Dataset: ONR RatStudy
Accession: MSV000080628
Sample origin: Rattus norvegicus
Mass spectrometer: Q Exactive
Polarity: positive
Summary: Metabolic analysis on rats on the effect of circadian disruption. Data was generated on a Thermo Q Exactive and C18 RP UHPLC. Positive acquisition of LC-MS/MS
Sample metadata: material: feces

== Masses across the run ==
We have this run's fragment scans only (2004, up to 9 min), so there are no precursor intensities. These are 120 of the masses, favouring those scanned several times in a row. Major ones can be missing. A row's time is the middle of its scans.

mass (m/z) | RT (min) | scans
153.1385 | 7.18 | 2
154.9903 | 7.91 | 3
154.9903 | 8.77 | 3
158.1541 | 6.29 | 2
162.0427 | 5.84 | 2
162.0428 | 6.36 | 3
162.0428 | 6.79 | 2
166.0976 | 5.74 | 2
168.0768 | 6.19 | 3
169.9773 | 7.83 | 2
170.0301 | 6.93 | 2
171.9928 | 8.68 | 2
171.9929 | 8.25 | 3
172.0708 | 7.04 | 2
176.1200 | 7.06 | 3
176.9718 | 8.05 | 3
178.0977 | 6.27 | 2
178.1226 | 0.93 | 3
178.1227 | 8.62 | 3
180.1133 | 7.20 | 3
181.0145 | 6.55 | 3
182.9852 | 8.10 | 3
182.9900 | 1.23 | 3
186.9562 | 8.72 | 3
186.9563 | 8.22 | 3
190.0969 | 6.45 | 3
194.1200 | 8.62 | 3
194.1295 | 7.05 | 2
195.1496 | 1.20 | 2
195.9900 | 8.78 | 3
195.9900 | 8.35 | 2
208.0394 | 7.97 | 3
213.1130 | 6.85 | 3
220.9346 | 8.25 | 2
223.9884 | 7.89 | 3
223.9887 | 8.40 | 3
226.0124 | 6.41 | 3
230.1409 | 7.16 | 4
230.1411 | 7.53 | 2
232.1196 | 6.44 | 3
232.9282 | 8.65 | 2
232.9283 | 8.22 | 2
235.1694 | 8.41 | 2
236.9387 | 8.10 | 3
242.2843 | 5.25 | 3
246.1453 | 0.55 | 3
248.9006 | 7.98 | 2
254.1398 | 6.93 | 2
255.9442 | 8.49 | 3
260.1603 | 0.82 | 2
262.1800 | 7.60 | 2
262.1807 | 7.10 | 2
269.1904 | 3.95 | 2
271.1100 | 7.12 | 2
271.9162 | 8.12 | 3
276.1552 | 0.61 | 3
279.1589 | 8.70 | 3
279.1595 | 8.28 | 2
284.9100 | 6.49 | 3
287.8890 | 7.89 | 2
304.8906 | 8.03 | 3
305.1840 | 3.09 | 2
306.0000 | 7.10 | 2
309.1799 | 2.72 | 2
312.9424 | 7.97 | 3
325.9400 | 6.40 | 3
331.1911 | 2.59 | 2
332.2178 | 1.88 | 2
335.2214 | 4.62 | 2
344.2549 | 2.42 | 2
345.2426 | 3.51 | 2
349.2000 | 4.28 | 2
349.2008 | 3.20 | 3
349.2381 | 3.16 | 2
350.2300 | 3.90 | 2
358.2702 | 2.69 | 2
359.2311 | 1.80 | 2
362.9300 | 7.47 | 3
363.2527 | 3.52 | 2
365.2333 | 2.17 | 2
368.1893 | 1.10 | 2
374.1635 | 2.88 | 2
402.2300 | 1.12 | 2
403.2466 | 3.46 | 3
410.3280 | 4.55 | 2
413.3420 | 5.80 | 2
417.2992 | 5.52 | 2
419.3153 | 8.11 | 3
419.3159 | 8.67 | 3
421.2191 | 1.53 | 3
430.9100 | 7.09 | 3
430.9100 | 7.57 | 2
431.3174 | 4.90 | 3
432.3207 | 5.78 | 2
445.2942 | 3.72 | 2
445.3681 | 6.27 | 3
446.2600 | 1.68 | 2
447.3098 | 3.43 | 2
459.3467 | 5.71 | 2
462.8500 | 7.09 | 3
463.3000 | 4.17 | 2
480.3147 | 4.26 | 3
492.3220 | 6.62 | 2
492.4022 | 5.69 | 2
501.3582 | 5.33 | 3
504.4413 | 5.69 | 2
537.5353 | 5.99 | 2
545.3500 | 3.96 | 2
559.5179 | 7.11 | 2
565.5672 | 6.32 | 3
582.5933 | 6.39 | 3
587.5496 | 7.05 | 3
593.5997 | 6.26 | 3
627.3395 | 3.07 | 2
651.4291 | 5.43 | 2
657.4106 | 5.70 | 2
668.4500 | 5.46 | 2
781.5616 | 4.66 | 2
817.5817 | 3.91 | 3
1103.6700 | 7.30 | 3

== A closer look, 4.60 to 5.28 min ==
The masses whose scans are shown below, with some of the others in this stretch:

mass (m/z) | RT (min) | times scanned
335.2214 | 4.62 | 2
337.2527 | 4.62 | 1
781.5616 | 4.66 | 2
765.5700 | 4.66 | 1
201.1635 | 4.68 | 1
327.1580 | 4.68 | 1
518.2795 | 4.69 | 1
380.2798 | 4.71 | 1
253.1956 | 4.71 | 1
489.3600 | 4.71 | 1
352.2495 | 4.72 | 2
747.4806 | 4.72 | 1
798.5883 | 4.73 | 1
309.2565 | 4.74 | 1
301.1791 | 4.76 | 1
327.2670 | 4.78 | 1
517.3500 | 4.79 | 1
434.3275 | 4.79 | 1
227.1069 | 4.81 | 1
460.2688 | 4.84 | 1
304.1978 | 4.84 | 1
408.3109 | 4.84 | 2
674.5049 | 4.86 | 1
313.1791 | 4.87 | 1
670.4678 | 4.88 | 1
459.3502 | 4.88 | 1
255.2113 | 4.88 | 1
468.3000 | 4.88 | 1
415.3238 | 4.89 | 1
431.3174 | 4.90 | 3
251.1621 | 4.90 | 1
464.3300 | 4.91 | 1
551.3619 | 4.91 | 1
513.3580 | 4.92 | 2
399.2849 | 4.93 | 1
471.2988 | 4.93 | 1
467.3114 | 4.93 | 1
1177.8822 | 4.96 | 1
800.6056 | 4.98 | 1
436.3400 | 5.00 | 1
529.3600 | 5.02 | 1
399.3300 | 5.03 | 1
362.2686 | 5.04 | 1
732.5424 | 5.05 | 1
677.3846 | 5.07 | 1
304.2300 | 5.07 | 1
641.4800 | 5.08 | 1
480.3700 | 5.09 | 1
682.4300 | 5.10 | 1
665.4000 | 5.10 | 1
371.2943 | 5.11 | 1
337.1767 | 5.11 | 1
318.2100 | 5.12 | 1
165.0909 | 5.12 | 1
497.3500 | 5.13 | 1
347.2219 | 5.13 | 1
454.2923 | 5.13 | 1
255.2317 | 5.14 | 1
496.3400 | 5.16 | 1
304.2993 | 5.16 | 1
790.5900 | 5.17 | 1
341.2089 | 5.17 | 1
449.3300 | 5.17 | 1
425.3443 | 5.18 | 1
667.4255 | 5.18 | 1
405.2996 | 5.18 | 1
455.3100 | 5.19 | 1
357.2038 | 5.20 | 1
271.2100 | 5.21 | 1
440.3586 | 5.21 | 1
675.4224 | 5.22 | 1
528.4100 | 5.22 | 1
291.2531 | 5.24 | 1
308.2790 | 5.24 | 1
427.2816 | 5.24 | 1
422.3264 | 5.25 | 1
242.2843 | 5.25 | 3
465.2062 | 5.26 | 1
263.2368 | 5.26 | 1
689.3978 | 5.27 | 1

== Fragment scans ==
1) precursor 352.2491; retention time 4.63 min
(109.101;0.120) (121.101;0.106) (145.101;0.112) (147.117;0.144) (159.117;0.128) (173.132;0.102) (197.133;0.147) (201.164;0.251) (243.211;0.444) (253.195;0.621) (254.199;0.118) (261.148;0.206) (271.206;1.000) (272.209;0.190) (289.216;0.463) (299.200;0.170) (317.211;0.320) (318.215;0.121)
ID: Likely formula C20H30O4 ([M+NH4]+, ion C20H34NO4+).
Possible structures for C20H30O4 [M+NH4]+ (probability): CC12CCC3(C1)C(=O)CC1C(C)(C(=O)O)CCCC1(C)C3C(O)C2, p=6% | CC12CCOC1C1C(=O)CC3C(C)(C(=O)O)CCCC3(C)C1CC2, p=5% | something else, p=89%

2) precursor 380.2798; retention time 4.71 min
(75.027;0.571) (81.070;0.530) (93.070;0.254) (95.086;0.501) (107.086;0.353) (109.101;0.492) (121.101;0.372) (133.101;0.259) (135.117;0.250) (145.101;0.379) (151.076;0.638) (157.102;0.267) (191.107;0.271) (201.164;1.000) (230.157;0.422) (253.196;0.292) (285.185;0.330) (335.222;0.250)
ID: Likely formula C22H34O4 ([M+NH4]+, ion C22H38NO4+).

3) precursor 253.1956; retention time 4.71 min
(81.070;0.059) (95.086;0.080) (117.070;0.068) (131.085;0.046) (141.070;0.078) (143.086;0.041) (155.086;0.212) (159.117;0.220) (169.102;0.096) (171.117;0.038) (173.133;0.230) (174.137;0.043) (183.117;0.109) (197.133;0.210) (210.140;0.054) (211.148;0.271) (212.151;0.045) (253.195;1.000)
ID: Ion formula C19H25+; adduct and structure open.

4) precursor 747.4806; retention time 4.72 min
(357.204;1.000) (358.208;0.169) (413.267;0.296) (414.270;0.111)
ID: [2M+Na]+ of C22H34O4; a weak lead is Diheptyl phthalate, CCCCCCCOC(=O)c1ccccc1C(=O)OCCCCCCC or something close to it. Likely class: Benzene and substituted derivatives. This ion alone may not settle the call.

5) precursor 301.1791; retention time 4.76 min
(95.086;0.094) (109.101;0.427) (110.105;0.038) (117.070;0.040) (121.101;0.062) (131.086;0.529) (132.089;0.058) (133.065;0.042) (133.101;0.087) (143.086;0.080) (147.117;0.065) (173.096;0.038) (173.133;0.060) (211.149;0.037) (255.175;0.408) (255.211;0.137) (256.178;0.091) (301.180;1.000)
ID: Likely formula C19H24O3 ([M+H]+, ion C19H25O3+). Likely class: Prenol lipids.
Possible structures for C19H24O3 [M+H]+ (probability): Angustanoic acid G, CC(=O)c1ccc2c(c1)CCC1C(C)(C(=O)O)CCCC21C, p=49% | something else, p=51%

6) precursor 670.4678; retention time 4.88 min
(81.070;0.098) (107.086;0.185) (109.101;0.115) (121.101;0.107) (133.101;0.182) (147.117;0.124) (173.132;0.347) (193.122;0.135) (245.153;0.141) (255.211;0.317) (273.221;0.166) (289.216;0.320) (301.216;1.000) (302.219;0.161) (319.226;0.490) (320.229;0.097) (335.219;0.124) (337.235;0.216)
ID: Low-mass fragments fit 173.132 C13H17+, 147.117 C11H15+, 133.101 C10H13+, 109.101 C8H13+, 107.086 C8H11+.

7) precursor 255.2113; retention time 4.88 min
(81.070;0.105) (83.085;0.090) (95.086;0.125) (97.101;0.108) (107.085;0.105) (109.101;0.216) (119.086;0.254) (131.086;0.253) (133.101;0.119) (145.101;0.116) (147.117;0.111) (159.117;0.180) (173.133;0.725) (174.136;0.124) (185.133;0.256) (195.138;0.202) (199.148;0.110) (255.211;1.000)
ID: Neutral losses: C4H8 to 199.148. Fragment formulas: 185.133 C14H17+, 173.133 C13H17+, 131.086 C10H11+, 119.086 C9H11+. Best ion formula, uncertain: C19H27+.

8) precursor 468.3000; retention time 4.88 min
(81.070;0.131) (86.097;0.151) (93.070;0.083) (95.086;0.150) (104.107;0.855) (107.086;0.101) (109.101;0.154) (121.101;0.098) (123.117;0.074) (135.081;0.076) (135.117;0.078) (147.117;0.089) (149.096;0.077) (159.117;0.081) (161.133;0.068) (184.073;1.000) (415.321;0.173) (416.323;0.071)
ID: Low-mass fragments fit 109.101 C8H13+, 104.107 C5H14NO+, 95.086 C7H11+, 86.097 C5H12N+, 81.070 C6H9+.

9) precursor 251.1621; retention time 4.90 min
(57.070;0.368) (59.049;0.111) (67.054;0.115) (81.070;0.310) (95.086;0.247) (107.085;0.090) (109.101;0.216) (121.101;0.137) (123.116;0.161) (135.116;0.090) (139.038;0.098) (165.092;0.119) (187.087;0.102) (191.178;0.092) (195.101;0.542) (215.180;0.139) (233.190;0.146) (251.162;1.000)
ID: Low-mass fragments fit 123.116 C9H15+, 109.101 C8H13+, 95.086 C7H11+, 81.070 C6H9+, 57.070 C4H9+.

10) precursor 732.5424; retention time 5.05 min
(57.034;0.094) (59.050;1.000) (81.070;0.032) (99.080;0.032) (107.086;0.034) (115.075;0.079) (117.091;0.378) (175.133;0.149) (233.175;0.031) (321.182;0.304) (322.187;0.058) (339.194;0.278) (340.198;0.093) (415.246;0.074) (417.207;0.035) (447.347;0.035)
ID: Assigned product ions: 117.091 C6H13O2+, 59.050 C3H7O+. [M+NH4]+ of C36H74O13, probably PPG (12), CC(O)COC(C)COC(C)COC(C)COC(C)COC(C)COC(C)COC(C)COC(C)COC(C)COC(C)COC(C)CO. Likely class: Organooxygen compounds.
Possible structures for C36H74O13 [M+NH4]+ (probability): PPG (12), CC(O)COC(C)COC(C)COC(C)COC(C)COC(C)COC(C)COC(C)COC(C)COC(C)COC(C)COC(C)CO, p=89% | something else, p=11%

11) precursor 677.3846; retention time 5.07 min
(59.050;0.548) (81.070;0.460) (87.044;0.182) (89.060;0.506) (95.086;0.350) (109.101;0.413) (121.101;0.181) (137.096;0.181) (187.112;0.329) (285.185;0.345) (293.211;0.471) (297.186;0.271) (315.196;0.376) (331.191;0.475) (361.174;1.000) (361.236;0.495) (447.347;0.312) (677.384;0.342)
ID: Low-mass fragments fit 109.101 C8H13+, 95.086 C7H11+, 89.060 C4H9O2+, 81.070 C6H9+, 59.050 C3H7O+.

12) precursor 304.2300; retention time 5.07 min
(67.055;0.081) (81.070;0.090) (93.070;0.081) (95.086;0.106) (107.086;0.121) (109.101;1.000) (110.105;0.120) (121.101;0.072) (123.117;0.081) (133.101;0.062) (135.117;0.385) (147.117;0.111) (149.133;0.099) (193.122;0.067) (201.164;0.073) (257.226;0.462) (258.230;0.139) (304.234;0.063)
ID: Low-mass fragments fit 95.086 C7H11+, 93.070 C7H9+, 81.070 C6H9+, 67.055 C5H7+.

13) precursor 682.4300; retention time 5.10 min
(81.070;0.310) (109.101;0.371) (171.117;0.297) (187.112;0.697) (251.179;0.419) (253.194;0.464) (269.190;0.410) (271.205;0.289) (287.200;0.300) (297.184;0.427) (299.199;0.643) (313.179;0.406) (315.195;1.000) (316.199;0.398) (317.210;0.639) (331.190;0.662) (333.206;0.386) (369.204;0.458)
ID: Likely formula C40H56O8 ([M+NH4]+, ion C40H60NO8+).

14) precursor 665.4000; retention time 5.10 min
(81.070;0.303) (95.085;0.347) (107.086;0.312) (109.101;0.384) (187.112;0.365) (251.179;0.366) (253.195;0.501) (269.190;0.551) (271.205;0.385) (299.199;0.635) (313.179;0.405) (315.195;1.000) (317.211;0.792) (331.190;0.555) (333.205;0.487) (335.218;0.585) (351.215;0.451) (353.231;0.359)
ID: Elutes with scan 13, and the two masses fit one molecule, C40H56O8, as [M+NH4]+ there and [M+H]+ here. Without that clue: Low-mass fragments fit 109.101 C8H13+, 107.086 C8H11+, 95.085 C7H11+, 81.070 C6H9+.

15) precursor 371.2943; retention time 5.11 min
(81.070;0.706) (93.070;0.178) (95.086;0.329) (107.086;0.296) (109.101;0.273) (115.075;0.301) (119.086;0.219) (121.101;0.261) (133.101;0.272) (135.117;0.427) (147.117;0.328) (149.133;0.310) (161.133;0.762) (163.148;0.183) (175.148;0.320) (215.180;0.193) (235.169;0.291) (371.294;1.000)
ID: Ion formula C25H39O2+; adduct and structure open. Likely class: Steroids and steroid derivatives.

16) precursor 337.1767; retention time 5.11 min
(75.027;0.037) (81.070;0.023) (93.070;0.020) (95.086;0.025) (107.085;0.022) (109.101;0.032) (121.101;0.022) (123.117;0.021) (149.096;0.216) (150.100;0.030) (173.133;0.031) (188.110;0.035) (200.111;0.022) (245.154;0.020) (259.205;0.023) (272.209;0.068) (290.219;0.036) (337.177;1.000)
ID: [M+Na]+ of C20H26O3; a weak lead is 4-Oxoretinoic acid, CC(C=CC1=C(C)C(=O)CCC1(C)C)=CC=CC(C)=CC(=O)O or something close to it. This scan alone may not settle the call.
Possible structures for C20H26O3 [M+Na]+ (probability): 4-Oxoretinoic acid, CC(C=CC1=C(C)C(=O)CCC1(C)C)=CC=CC(C)=CC(=O)O, p=28% | CC(C)C1=C2C3CC=C(C=O)CC(=O)C3(C)CCC2(C=O)CC1, p=4% | Momilactone A, C=CC1(C)CCC2C(=CC3OC(=O)C4(C)C(=O)CCC2(C)C34)C1, p=4% | DACP analog of retinoic acid, CC(=O)C1=C(C=CC(C)=CC=CC(C)=CC(=O)O)C(C)(C)CC1, p=3% | something else, p=61%

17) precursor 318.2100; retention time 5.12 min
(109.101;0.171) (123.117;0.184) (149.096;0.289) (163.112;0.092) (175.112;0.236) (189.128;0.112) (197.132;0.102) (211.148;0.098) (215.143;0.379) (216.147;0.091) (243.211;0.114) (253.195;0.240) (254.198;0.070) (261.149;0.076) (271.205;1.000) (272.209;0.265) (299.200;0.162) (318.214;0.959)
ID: Low-mass fragments fit 123.117 C9H15+, 109.101 C8H13+.

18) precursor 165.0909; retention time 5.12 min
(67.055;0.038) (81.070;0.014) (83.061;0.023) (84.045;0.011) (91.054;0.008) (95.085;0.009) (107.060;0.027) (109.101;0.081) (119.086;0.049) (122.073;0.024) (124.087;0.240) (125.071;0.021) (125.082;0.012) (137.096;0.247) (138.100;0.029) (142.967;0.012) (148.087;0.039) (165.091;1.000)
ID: Neutral losses: CO to 137.096, CH2O2 to 119.086. Likely formula C10H12O2 ([M+H]+, ion C10H13O2+).

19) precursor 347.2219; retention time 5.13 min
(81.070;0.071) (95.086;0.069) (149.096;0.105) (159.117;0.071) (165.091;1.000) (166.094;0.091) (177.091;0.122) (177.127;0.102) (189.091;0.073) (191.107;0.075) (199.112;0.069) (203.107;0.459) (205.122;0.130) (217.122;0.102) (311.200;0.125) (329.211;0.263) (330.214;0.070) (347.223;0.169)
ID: Likely formula C21H30O4 ([M+H]+, ion C21H31O4+).
Possible structures for C21H30O4 [M+H]+ (probability): Cc1c(C)c2c(c(C)c1O)C=CC(C)(CCCC(C)CCC(=O)O)O2 (in silico), p=13% | something else, p=87%

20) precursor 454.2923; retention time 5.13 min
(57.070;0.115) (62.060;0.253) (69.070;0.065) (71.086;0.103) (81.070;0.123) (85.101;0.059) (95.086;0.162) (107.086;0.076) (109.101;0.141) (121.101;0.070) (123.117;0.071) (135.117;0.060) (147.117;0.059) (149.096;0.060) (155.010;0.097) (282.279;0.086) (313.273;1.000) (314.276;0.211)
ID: Assigned ions: 313.273 C19H37O3+, 109.101 C8H13+, 95.086 C7H11+, 62.060 C2H8NO+. LPE 16:0, C21H44NO7P, [M+H]+; lysophosphatidylethanolamine by its class-specific fragments. The spectrum gives chain length, not branching or attachment site.

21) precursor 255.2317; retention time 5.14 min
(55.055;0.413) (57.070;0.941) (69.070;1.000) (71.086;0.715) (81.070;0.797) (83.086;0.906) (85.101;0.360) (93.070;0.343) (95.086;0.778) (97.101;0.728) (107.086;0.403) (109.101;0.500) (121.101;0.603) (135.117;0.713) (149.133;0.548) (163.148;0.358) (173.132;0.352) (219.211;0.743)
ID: Ion formula C16H31O2+; adduct and structure open. Likely class: Fatty Acyls.

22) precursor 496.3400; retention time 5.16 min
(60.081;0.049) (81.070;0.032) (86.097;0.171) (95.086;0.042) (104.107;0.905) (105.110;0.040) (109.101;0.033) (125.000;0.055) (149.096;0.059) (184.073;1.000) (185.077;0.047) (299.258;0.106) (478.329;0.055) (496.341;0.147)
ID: lysophosphatidylcholine; LPC 16:0; C24H50NO7P; [M+H]+.

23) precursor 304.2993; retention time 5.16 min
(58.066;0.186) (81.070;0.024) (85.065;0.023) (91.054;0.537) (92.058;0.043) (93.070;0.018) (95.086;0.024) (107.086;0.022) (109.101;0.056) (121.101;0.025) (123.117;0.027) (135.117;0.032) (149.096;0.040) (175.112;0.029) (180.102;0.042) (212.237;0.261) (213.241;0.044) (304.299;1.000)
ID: Fragment formulas: 212.237 C14H30N+, 91.054 C7H7+. [M]+ of C21H38N; a weak lead is Benzododecinium, CCCCCCCCCCCC[N+](C)(C)Cc1ccccc1 or something close to it. Likely class: Benzene and substituted derivatives.

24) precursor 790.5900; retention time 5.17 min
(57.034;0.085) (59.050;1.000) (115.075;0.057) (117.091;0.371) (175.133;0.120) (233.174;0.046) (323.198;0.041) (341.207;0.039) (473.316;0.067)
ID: Fragments: 175.133 C9H19O3+, 117.091 C6H13O2+, 59.050 C3H7O+. [M+NH4]+ of C39H80O14, probably CC(O)COC(C)COC(C)COC(C)COC(C)COC(C)COC(C)COC(C)COC(C)COC(C)COC(C)COC(C)COC(C)CO. Likely class: Organooxygen compounds.
Possible structures for C39H80O14 [M+NH4]+ (probability): CC(O)COC(C)COC(C)COC(C)COC(C)COC(C)COC(C)COC(C)COC(C)COC(C)COC(C)COC(C)COC(C)CO, p=77% | something else, p=23%

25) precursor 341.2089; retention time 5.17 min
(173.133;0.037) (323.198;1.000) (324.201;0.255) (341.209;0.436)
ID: Neutral losses: H2O to 323.198. Likely formula C20H30O3 ([M+Na]+, ion C20H30NaO3+).
Possible structures for C20H30O3 [M+Na]+ (probability): 12-Hydroxyabietic acid, CC(C)C1=CC2=CCC3C(C)(C(=O)O)CCCC3(C)C2CC1O, p=6% | (Ent-7alpha)-7-Hydroxy-8(14),15-pimaradien-19-oic acid, C=CC1(C)C=C2C(O)CC3C(C)(C(=O)O)CCCC3(C)C2CC1, p=6% | something else, p=88%

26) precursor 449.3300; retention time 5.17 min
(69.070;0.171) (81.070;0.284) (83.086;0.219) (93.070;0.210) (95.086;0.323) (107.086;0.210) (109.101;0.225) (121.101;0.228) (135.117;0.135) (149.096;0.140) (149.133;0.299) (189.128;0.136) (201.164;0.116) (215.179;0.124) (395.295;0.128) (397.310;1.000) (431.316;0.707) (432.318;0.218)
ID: Low-mass fragments fit 149.133 C11H17+, 121.101 C9H13+, 109.101 C8H13+, 95.086 C7H11+, 81.070 C6H9+.

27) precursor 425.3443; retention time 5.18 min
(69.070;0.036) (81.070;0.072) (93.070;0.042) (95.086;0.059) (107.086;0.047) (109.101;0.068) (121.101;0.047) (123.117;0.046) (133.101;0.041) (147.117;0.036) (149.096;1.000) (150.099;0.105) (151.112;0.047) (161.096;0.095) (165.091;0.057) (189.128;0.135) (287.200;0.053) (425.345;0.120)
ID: [M+H]+ of C29H44O2; a weak lead is alpha-Tocotrienol, CC(C)=CCCC(C)=CCCC(C)=CCCC1(C)CCc2c(C)c(O)c(C)c(C)c2O1 or something close to it. Likely class: Prenol lipids.
Possible structures for C29H44O2 [M+H]+ (probability): alpha-Tocotrienol, CC(C)=CCCC(C)=CCCC(C)=CCCC1(C)CCc2c(C)c(O)c(C)c(C)c2O1, p=31% | CC(=CCCC(C)=CCCC(C)=CCCC1(C)CCc2c(C)cc(C)c(C)c2O1)CO (in silico), p=6% | CC(C)C1=C2C3CCC4C(C)(CCC5C(C)(C)CCCC54C)C3CCC2(C=O)CC1=O, p=3% | something else, p=60%

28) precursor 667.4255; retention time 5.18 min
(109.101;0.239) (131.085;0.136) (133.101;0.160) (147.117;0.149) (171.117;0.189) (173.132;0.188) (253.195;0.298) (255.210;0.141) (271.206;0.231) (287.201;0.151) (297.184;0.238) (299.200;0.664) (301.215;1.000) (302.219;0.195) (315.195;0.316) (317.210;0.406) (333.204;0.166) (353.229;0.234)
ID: Low-mass fragments fit 173.132 C13H17+, 171.117 C13H15+, 147.117 C11H15+, 133.101 C10H13+, 109.101 C8H13+.

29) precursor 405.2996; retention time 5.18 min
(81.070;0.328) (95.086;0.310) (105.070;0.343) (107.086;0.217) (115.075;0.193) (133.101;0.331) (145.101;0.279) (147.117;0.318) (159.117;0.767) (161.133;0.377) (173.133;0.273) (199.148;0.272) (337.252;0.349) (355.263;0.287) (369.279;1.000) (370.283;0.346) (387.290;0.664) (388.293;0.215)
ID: Ion formula C25H41O4+; adduct and structure open. Likely class: Steroids and steroid derivatives.

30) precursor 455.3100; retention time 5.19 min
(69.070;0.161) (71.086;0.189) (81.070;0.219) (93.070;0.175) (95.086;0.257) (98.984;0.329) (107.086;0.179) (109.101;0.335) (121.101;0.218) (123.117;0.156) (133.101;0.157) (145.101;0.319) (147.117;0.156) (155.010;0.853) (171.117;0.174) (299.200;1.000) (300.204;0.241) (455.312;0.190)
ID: Best ion formula, uncertain: C27H44NaO4+. This ion alone may not settle the call.

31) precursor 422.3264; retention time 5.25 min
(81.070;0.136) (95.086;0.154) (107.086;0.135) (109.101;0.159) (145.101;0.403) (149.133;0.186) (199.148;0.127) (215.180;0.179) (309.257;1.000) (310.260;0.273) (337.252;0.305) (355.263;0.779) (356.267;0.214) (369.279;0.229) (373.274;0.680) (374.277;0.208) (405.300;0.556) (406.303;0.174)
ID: methyl (3alpha)-3-hydroxy-12-oxocholan-24-oate, COC(=O)CCC(C)C1CCC2C3CCC4CC(O)CCC4(C)C3CC(=O)C12C or a close isomer (C25H40O4, [M+NH4]+). Likely class: Steroids and steroid derivatives.
Possible structures for C25H40O4 [M+NH4]+ (probability): methyl (3alpha)-3-hydroxy-12-oxocholan-24-oate, COC(=O)CCC(C)C1CCC2C3CCC4CC(O)CCC4(C)C3CC(=O)C12C, p=36% | COC1CCC2(C)C(CCC3C2CC(=O)C2(C)C(C(C)CCC(=O)O)CCC32)C1, p=9% | COC(=O)CCC(C)C1CCC2C3CCC4CCCCC4(C)C3C(O)C(=O)C12C, p=3% | something else, p=52%

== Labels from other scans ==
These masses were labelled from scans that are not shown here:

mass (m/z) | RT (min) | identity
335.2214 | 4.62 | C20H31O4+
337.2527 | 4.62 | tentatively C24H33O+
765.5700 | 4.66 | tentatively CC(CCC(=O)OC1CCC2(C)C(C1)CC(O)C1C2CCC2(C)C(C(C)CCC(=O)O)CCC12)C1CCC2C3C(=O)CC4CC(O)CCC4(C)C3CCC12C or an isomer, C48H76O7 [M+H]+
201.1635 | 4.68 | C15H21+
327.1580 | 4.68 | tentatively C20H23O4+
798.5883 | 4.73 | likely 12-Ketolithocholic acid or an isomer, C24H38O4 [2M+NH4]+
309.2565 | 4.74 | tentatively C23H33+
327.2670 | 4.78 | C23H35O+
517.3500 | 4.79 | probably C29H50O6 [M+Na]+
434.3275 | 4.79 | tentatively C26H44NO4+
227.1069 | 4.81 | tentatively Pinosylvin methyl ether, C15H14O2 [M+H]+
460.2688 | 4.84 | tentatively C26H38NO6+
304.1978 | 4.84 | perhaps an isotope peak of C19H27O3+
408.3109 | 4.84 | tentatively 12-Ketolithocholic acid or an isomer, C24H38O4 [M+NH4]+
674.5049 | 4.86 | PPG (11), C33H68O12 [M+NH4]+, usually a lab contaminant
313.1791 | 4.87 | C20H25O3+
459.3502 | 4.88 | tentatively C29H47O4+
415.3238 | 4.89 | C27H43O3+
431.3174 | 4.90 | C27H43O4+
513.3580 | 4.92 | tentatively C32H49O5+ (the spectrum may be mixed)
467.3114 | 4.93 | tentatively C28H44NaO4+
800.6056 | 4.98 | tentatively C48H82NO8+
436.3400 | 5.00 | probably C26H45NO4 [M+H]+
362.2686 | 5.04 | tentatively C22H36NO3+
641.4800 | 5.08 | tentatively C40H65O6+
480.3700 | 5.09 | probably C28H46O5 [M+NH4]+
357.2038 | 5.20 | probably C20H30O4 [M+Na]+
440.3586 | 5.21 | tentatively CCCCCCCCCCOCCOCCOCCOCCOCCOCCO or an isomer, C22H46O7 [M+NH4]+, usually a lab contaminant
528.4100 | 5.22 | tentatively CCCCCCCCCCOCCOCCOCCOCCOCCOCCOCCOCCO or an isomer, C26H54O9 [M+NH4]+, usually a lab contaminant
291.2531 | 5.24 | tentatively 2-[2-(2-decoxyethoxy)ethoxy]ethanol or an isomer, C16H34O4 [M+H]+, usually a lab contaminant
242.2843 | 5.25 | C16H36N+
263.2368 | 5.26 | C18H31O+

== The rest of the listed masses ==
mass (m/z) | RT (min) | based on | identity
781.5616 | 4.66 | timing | probably [2M+H]+ of the molecule that gives 798.5883 (likely 12-Ketolithocholic acid or an isomer)
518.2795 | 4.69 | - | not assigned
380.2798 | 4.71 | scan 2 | probably C22H34O4 [M+NH4]+
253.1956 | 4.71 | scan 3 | C19H25+
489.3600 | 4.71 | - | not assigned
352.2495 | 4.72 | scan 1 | probably C20H30O4 [M+NH4]+
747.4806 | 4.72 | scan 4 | tentatively Diheptyl phthalate or an isomer, C22H34O4 [2M+Na]+, usually a lab contaminant
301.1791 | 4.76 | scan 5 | probably C19H24O3 [M+H]+
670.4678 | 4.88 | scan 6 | not assigned
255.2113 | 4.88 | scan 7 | tentatively C19H27+
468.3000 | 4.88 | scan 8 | not assigned
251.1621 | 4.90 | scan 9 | not assigned
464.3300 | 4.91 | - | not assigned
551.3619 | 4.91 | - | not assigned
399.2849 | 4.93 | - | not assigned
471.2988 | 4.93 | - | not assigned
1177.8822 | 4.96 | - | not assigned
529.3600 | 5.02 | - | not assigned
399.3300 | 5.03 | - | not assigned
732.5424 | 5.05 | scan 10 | likely PPG (12), C36H74O13 [M+NH4]+, usually a lab contaminant
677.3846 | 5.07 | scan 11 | not assigned
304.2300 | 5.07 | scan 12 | not assigned
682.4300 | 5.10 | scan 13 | probably C40H56O8 [M+NH4]+
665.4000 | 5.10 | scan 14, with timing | probably [M+H]+ of the molecule that gives 682.4300 (C40H56O8)
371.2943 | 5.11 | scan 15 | C25H39O2+
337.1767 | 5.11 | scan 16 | tentatively 4-Oxoretinoic acid or an isomer, C20H26O3 [M+Na]+
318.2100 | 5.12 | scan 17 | not assigned
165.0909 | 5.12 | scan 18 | probably C10H12O2 [M+H]+
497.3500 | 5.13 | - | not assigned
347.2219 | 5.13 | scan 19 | probably C21H30O4 [M+H]+
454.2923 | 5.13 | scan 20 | LPE 16:0, C21H44NO7P [M+H]+
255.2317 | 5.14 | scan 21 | C16H31O2+
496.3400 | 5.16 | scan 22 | LPC 16:0, C24H50NO7P [M+H]+
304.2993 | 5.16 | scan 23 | tentatively Benzododecinium or an isomer, C21H38N [M]+, usually a lab contaminant
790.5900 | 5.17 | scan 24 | likely CC(O)COC(C)COC(C)COC(C)COC(C)COC(C)COC(C)COC(C)COC(C)COC(C)COC(C)COC(C)COC(C)CO, C39H80O14 [M+NH4]+, usually a lab contaminant
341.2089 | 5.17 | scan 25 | probably C20H30O3 [M+Na]+
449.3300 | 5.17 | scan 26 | not assigned
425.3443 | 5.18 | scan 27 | tentatively alpha-Tocotrienol or an isomer, C29H44O2 [M+H]+
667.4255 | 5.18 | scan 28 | not assigned
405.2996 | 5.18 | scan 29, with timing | probably [M+H]+ of the molecule that gives 422.3264 (C25H40O4)
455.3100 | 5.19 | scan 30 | tentatively C27H44NaO4+
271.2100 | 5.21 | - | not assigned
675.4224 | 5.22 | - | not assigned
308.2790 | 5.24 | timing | probably [M+NH4]+ of the molecule that gives 291.2531 (tentatively 2-[2-(2-decoxyethoxy)ethoxy]ethanol or an isomer), usually a lab contaminant
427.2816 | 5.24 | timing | probably [M+Na]+ of the molecule that gives 422.3264 (C25H40O4)
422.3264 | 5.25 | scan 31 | methyl (3alpha)-3-hydroxy-12-oxocholan-24-oate or an isomer, C25H40O4 [M+NH4]+
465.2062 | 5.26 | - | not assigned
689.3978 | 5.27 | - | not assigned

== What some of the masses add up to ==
- At 4.73 min, 2 masses probably come from one molecule, likely 12-Ketolithocholic acid or an isomer (C24H38O4): 798.5883 [2M+NH4]+ and 781.5616 [2M+H]+.
- At 5.10 min, 2 masses probably come from one molecule, C40H56O8: 682.4300 [M+NH4]+ and 665.4000 [M+H]+.
- At 5.24 min, 2 masses probably come from one molecule, tentatively 2-[2-(2-decoxyethoxy)ethoxy]ethanol or an isomer (C16H34O4), usually a lab contaminant: 291.2531 [M+H]+ and 308.2790 [M+NH4]+.
- At 5.25 min, 3 masses probably come from one molecule, methyl (3alpha)-3-hydroxy-12-oxocholan-24-oate or an isomer (C25H40O4): 422.3264 [M+NH4]+, 405.2996 [M+H]+ and 427.2816 [M+Na]+.